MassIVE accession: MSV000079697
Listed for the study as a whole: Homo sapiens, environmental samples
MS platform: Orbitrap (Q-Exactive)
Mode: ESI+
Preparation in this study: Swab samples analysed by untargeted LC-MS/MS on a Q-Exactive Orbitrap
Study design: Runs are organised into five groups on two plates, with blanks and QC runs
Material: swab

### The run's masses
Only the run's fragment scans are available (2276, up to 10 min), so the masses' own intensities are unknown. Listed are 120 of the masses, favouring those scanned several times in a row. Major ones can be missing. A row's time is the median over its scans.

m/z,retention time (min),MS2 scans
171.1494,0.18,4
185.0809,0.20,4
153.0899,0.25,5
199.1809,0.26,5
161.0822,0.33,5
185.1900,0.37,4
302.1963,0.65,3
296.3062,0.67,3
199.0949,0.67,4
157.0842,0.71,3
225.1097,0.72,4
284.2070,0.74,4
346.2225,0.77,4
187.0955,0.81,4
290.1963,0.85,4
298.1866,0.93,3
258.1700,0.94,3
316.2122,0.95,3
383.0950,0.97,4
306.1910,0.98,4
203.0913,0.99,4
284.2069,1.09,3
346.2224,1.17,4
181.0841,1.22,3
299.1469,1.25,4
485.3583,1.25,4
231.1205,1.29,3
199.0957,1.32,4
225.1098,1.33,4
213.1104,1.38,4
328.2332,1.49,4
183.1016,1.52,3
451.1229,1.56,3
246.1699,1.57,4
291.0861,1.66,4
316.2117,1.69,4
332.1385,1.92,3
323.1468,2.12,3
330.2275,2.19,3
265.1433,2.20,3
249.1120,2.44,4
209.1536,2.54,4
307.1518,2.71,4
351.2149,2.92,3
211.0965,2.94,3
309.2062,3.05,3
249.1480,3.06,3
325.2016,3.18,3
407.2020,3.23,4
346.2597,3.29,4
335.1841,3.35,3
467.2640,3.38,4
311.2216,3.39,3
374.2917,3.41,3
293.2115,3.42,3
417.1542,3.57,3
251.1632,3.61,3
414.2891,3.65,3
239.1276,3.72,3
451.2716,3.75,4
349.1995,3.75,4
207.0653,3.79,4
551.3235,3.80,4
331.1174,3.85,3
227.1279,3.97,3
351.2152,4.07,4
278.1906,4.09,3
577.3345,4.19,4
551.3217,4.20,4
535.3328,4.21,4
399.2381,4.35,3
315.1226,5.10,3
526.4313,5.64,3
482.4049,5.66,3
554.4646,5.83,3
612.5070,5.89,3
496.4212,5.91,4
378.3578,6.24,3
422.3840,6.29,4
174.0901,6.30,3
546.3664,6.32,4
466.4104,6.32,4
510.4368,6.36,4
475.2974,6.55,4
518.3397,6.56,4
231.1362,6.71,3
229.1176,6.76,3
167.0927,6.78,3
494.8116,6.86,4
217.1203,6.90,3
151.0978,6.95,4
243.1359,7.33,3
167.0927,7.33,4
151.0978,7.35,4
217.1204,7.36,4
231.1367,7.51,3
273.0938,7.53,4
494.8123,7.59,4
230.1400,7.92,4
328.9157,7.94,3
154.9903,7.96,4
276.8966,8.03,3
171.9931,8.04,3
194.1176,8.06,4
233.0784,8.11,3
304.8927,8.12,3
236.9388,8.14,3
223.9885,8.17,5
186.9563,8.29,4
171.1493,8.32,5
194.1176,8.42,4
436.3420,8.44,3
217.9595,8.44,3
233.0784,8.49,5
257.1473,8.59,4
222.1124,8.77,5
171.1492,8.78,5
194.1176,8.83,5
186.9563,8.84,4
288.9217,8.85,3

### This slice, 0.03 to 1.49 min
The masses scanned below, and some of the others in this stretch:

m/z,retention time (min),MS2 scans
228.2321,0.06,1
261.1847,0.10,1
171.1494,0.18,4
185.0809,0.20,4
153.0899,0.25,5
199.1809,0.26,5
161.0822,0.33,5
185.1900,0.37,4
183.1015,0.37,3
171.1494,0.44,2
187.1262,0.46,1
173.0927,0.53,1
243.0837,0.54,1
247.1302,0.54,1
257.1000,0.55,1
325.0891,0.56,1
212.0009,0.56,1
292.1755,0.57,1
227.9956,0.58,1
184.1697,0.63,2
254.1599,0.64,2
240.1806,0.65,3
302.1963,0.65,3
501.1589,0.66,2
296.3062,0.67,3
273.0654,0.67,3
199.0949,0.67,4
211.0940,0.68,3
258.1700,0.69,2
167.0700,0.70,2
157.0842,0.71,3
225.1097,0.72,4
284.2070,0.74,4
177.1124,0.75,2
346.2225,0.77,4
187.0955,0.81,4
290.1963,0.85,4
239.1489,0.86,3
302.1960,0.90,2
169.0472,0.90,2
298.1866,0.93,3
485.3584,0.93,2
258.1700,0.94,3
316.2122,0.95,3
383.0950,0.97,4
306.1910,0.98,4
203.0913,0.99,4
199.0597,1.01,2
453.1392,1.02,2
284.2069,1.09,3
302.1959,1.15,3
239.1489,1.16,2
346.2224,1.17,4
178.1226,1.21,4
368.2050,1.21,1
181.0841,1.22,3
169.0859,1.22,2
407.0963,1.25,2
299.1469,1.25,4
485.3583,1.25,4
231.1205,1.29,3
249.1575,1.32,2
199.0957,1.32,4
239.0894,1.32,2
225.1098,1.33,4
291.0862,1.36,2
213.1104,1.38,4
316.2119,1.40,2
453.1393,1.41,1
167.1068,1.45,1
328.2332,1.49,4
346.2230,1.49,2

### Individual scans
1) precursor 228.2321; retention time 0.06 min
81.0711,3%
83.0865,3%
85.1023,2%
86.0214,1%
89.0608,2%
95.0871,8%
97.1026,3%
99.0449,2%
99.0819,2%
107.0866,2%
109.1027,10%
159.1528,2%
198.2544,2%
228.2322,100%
Tentative composition C14H30NO+.

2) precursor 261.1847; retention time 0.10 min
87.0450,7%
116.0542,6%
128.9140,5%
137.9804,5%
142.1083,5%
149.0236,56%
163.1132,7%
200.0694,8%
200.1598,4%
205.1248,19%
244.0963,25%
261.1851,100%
Tentative composition C17H25O2+. This scan alone may not settle the call. Some main peaks are unassigned, so the spectrum may be mixed.

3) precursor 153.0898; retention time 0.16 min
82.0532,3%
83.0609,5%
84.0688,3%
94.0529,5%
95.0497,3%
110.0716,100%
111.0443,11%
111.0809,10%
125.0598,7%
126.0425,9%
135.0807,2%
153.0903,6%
Likely formula C9H12O2 ([M+H]+, ion C9H13O2+).

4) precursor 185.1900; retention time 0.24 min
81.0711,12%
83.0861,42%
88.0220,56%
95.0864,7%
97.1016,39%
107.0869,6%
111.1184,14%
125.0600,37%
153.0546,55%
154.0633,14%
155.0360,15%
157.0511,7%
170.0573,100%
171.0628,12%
Likely formula C12H24O ([M+H]+, ion C12H25O+). Some main peaks are unassigned, so the spectrum may be mixed.

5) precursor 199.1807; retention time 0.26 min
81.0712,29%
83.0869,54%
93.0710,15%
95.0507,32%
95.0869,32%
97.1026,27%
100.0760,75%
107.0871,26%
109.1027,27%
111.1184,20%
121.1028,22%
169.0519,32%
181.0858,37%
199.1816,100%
Tentative composition C11H23N2O+. Another ion of the same compound would help confirm this.

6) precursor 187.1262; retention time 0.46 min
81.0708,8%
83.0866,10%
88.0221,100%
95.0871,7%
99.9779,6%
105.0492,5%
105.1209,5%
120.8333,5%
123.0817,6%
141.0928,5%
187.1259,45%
Tentatively 3-cyclohexyl-1,1-dimethylthiourea, CN(C)C(=S)NC1CCCCC1 (C9H18N2S, [M+H]+). Estimated probability 0.64.
Annotated peaks:
81.0708 C6H9+ loss of C3H10N2S
83.0866 C6H11+ loss of C3H8N2S
88.0221 C3H6NS+ loss of C6H13N
105.0492 C3H9N2S+ loss of C6H10
187.1259 C9H19N2S+ precursor
Chance of each structure for C9H18N2S [M+H]+:
3-cyclohexyl-1,1-dimethylthiourea, CN(C)C(=S)NC1CCCCC1 (64%)
none of these (36%)

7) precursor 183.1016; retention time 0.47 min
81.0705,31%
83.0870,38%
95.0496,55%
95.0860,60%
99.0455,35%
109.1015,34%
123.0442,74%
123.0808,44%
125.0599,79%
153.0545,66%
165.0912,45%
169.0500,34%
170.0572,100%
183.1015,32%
Likely formula C10H14O3 ([M+H]+, ion C10H15O3+). Estimated probability 0.85.
Annotated peaks:
81.0705 C6H9+ loss of C4H6O3
95.0496 C6H7O+ loss of C4H8O2
95.0860 C7H11+ loss of C3H4O3
109.1015 C8H13+ loss of C2H2O3
123.0442 C7H7O2+ loss of C3H8O
125.0599 C7H9O2+ loss of C3H6O
153.0545 C8H9O3+ loss of C2H6
165.0912 C10H13O2+ loss of H2O
183.1015 C10H15O3+ precursor

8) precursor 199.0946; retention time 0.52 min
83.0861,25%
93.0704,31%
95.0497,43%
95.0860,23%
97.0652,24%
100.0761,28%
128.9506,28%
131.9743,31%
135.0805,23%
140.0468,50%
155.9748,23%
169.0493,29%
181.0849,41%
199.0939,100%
Losses from the precursor: H2O to 181.0849. Small ions: 135.0805 C9H11O+, 83.0861 C6H11+. No formula scored well. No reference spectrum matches.

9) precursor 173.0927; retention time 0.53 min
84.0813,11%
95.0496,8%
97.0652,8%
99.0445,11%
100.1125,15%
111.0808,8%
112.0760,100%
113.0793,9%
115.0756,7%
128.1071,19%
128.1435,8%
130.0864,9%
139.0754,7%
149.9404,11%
Likely formula C7H12N2O3 ([M+H]+, ion C7H13N2O3+). Estimated probability 0.85.
Annotated peaks:
84.0813 C5H10N+ loss of C2H3NO3
95.0496 C6H7O+ loss of CH6N2O2
97.0652 C6H9O+ loss of CH4N2O2
99.0445 C5H7O2+ loss of C2H6N2O
112.0760 C6H10NO+ loss of CH3NO2
115.0756 C6H11O2+ loss of CH2N2O
130.0864 C6H12NO2+ loss of HNCO

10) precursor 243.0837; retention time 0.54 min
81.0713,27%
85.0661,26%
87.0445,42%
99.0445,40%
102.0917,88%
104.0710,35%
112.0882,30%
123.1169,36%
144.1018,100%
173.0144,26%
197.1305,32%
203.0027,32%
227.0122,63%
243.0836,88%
Small ions: 99.0445 C5H7O2+, 87.0445 C4H7O2+. No formula scored well. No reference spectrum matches.

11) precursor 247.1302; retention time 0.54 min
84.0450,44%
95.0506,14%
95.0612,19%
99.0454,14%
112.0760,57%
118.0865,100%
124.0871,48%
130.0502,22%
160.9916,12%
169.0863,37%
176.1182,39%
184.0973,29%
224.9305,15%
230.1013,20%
Small ions: 130.0502 C5H8NO3+, 124.0871 C6H10N3+, 118.0865 C5H12NO2+, 112.0760 C6H10NO+, 95.0612 C5H7N2+, 84.0450 C4H6NO+. Often a marker: 84.0450 (glutamate or glutamine fragment); isomers are possible. No formula scored well. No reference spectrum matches.

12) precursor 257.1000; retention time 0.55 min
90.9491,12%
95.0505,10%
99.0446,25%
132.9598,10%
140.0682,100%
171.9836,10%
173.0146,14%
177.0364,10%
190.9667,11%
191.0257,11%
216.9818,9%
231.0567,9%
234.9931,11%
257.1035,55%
Small ions: 99.0446 C5H7O2+. No formula scored well. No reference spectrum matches.

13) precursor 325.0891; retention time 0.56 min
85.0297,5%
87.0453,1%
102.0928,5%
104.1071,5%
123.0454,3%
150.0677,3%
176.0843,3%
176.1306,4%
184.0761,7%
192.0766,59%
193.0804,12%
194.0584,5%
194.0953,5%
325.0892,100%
Tentative composition C13H18NaO8+. Estimated probability 0.85.

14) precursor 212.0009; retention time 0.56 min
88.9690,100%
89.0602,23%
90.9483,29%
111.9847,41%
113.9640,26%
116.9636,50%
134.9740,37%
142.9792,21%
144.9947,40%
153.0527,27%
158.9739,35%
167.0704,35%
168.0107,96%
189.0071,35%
Likely iron adduct ion: FeC7H10NO3+. Estimated probability 0.93.

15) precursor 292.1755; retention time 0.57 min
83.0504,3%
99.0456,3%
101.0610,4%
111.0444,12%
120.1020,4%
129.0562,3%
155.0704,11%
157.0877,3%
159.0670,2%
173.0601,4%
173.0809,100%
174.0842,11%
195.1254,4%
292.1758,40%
Ion formula C13H26NO6+; adduct and structure open. Estimated probability 0.99.
Annotated peaks:
111.0444 C6H7O2+
155.0704 C8H11O3+
173.0809 C8H13O4+ loss of C5H13NO2
292.1758 C13H26NO6+ precursor

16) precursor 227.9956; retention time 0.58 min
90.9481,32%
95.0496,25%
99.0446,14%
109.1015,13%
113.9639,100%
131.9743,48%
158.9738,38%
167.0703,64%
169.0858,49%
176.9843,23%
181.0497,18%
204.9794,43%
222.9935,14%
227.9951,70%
Likely iron adduct ion: FeC7H10NO4+. Estimated probability 0.77.

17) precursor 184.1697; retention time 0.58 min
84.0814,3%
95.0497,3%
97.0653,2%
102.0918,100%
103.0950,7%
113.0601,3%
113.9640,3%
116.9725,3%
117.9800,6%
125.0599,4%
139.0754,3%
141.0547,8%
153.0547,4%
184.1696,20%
Likely formula C11H21NO ([M+H]+, ion C11H22NO+). Estimated probability 0.75.
Annotated peaks:
102.0918 C5H12NO+ loss of C6H10
184.1696 C11H22NO+ precursor

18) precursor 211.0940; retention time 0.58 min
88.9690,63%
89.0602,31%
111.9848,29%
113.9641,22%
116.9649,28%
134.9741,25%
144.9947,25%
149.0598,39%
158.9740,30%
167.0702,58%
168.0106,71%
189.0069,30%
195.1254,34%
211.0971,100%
Small ions: 89.0602 C4H9O2+. Often a marker: 89.0602 (polyethylene glycol unit); isomers are possible. No formula scored well. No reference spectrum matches.

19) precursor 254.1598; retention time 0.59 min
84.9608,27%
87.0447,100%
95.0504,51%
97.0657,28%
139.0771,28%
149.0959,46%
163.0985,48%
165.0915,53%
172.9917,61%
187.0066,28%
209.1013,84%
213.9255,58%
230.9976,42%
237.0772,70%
Tentative composition C10H24NO6+.

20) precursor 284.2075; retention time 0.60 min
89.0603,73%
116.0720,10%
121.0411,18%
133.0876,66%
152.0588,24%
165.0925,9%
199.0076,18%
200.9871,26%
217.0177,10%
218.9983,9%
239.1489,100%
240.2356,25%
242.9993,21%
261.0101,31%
Ion formula C12H30NO6+; adduct and structure open. This scan alone may not settle the call.

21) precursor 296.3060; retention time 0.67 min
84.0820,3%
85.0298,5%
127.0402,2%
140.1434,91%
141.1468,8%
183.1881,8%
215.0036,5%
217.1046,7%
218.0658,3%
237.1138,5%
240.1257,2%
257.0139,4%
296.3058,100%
Ion formula C18H38N3+; adduct and structure open. Estimated probability 0.95.
Annotated peaks:
140.1434 C9H18N+ loss of C9H20N2
296.3058 C18H38N3+ precursor

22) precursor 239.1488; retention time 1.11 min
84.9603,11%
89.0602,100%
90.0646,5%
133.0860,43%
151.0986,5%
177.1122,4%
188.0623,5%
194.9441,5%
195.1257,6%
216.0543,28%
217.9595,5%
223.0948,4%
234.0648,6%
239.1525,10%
Ion formula C10H23O6+; adduct and structure open. Possibly formed in the source. Estimated probability 0.98.
Annotated peaks:
89.0602 C4H9O2+ loss of C6H14O4
133.0860 C6H13O3+ loss of C4H10O3
177.1122 C8H17O4+ loss of C2H6O2

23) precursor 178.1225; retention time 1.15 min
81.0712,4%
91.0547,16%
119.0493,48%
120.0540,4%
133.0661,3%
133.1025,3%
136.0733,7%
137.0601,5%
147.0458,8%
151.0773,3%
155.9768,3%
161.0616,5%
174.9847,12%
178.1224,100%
Ion formula C11H16NO+; adduct and structure open. Estimated probability 1.00.
Annotated peaks:
91.0547 C7H7+ loss of C4H9NO
119.0493 C8H7O+ loss of C3H9N
178.1224 C11H16NO+ precursor

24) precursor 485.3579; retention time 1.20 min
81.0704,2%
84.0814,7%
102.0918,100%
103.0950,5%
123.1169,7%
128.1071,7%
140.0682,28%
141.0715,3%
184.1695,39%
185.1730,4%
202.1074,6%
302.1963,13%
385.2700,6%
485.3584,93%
Likely formula C26H48N2O6 ([M+H]+, ion C26H49N2O6+). Estimated probability 0.96.
Annotated peaks:
84.0814 C5H10N+
102.0918 C5H12NO+
123.1169 C9H15+
128.1071 C7H14NO+
184.1695 C11H22NO+
202.1074 C9H16NO4+
302.1963 C15H28NO5+ loss of C11H21NO
385.2700 C20H37N2O5+ loss of C6H12O
485.3584 C26H49N2O6+ precursor
Chance of each structure for C26H48N2O6 [M+H]+:
CC1(C)CC(OC(=O)CCC(=O)OC2CC(C)(C)N(CCO)C(C)(C)C2)CC(C)(C)N1CCO (49%)
CCON1C(C)(C)CC(OC(=O)CCC(=O)OC2CC(C)(C)N(OCC)C(C)(C)C2)CC1(C)C (5%)
none of these (46%)

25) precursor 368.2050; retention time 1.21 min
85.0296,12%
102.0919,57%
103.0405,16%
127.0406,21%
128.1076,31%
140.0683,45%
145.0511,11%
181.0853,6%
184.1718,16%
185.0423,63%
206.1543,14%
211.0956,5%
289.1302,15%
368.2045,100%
Likely formula C17H31NO6 ([M+Na]+, ion C17H31NNaO6+). Another ion of the same compound would help confirm this. Estimated probability 0.92.
Annotated peaks:
102.0919 C5H12NO+
128.1076 C7H14NO+
140.0683 C5H11NNaO2+
181.0853 C10H13O3+
185.0423 C6H10NaO5+ loss of C11H21NO
206.1543 C13H20NO+
368.2045 C17H31NNaO6+ precursor

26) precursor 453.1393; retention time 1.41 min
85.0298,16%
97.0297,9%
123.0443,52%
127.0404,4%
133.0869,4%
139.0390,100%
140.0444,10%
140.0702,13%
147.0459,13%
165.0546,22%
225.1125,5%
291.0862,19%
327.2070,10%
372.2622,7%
Likely formula C21H24O11 ([M+H]+, ion C21H25O11+). Estimated probability 0.96. Class: Flavonoids.
Annotated peaks:
123.0443 C7H7O2+
139.0390 C7H7O3+
165.0546 C9H9O3+
225.1125 C12H17O4+
291.0862 C15H15O6+ loss of C6H10O5
Chance of each structure for C21H24O11 [M+H]+:
Catechin 7-O-glucopyranoside, OCC1OC(Oc2cc(O)c3c(c2)OC(c2ccc(O)c(O)c2)C(O)C3)C(O)C(O)C1O (50%)
Catechin-5-O-glucoside, OCC1OC(Oc2cc(O)cc3c2CC(O)C(c2ccc(O)c(O)c2)O3)C(O)C(O)C1O (17%)
Catechin 4'-O-glucopyranoside, OCC1OC(Oc2ccc(C3Oc4cc(O)cc(O)c4CC3O)cc2O)C(O)C(O)C1O (7%)
Catechin 3'-glucoside, OCC1OC(Oc2cc(C3Oc4cc(O)cc(O)c4CC3O)ccc2O)C(O)C(O)C1O (5%)
none of these (21%)

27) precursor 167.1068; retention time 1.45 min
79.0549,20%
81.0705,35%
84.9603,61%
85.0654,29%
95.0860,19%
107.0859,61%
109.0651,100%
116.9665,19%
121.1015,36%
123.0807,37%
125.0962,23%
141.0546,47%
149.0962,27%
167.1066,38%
Likely formula C10H14O2 ([M+H]+, ion C10H15O2+). Estimated probability 0.91.
Annotated peaks:
79.0549 C6H7+ loss of C4H8O2
81.0705 C6H9+ loss of C4H6O2
85.0654 C5H9O+ loss of C5H6O
95.0860 C7H11+ loss of C3H4O2
107.0859 C8H11+ loss of C2H4O2
109.0651 C7H9O+ loss of C3H6O
121.1015 C9H13+ loss of CH2O2
149.0962 C10H13O+ loss of H2O
167.1066 C10H15O2+ precursor

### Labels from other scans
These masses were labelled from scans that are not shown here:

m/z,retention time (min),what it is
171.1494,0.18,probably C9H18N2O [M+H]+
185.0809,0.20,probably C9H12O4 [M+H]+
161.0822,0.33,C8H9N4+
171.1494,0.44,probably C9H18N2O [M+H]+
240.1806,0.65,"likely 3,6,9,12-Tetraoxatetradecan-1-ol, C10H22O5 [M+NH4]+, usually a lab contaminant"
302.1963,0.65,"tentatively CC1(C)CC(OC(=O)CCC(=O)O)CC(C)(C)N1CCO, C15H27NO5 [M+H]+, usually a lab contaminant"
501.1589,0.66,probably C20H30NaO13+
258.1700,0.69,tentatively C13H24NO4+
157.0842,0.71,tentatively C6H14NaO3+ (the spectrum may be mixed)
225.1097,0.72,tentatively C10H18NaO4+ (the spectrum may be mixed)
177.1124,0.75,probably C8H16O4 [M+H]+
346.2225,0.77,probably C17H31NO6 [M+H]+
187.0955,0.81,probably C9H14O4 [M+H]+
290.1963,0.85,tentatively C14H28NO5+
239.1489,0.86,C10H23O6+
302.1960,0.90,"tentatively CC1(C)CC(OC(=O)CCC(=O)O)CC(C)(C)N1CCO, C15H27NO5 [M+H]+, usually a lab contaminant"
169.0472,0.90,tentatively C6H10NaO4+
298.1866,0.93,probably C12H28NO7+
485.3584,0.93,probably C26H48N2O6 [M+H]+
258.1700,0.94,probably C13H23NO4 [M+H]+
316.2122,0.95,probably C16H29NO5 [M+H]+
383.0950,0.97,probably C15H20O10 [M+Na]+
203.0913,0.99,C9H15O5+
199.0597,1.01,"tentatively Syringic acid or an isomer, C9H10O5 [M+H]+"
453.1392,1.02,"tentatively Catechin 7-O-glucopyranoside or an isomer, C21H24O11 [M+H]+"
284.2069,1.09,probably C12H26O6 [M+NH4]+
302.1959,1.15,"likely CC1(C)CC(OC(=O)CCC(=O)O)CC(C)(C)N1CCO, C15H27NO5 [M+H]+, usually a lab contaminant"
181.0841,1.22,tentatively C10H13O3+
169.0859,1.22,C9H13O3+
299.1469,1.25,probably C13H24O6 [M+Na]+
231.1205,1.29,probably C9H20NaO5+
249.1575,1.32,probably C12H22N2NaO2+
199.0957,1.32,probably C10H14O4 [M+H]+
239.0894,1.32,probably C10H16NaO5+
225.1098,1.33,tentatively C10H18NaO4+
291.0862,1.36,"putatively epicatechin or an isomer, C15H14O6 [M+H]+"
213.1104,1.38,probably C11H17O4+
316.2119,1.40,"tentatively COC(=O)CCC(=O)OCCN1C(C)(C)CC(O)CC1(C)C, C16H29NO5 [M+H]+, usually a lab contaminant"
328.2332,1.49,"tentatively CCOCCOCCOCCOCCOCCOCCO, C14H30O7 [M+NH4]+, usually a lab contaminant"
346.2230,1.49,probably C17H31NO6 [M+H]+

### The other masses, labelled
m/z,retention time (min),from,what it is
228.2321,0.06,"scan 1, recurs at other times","tentatively C14H30NO+ (perhaps background, or a peak's tail)"
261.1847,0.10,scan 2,tentatively C17H25O2+ (the spectrum may be mixed)
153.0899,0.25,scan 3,probably C9H12O2 [M+H]+
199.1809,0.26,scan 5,tentatively C11H23N2O+
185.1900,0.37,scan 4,probably C12H24O [M+H]+ (the spectrum may be mixed)
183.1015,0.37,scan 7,probably C10H14O3 [M+H]+
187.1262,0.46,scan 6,"tentatively 3-cyclohexyl-1,1-dimethylthiourea, C9H18N2S [M+H]+"
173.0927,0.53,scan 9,probably C7H12N2O3 [M+H]+
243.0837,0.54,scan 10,unknown
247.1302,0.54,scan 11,unknown
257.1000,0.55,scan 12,unknown
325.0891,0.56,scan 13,tentatively C13H18NaO8+
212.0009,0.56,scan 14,probably an iron adduct ion
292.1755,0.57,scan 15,C13H26NO6+
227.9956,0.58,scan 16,probably an iron adduct ion
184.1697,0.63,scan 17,probably C11H21NO [M+H]+
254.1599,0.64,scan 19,tentatively C10H24NO6+
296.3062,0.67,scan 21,C18H38N3+
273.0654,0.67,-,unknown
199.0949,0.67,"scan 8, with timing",probably [M+Na]+ of the molecule that gives 177.1124 (C8H16O4)
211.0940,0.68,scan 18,unknown
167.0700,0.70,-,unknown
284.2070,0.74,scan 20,probably C12H30NO6+
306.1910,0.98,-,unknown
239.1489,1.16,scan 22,C10H23O6+
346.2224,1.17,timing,probably [M+H]+ of the molecule that gives 368.2050 (C17H31NO6)
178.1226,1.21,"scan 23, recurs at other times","C11H16NO+ (perhaps background, or a peak's tail)"
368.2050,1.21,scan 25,probably C17H31NO6 [M+Na]+
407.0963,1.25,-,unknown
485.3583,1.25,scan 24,probably C26H48N2O6 [M+H]+
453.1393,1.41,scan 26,probably C21H24O11 [M+H]+
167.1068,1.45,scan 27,probably C10H14O2 [M+H]+

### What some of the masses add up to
- At 0.75 min, 2 masses probably come from one molecule, C8H16O4: 177.1124 [M+H]+ and 199.0949 [M+Na]+.
- At 1.21 min, 2 masses probably come from one molecule, C17H31NO6: 368.2050 [M+Na]+ and 346.2224 [M+H]+.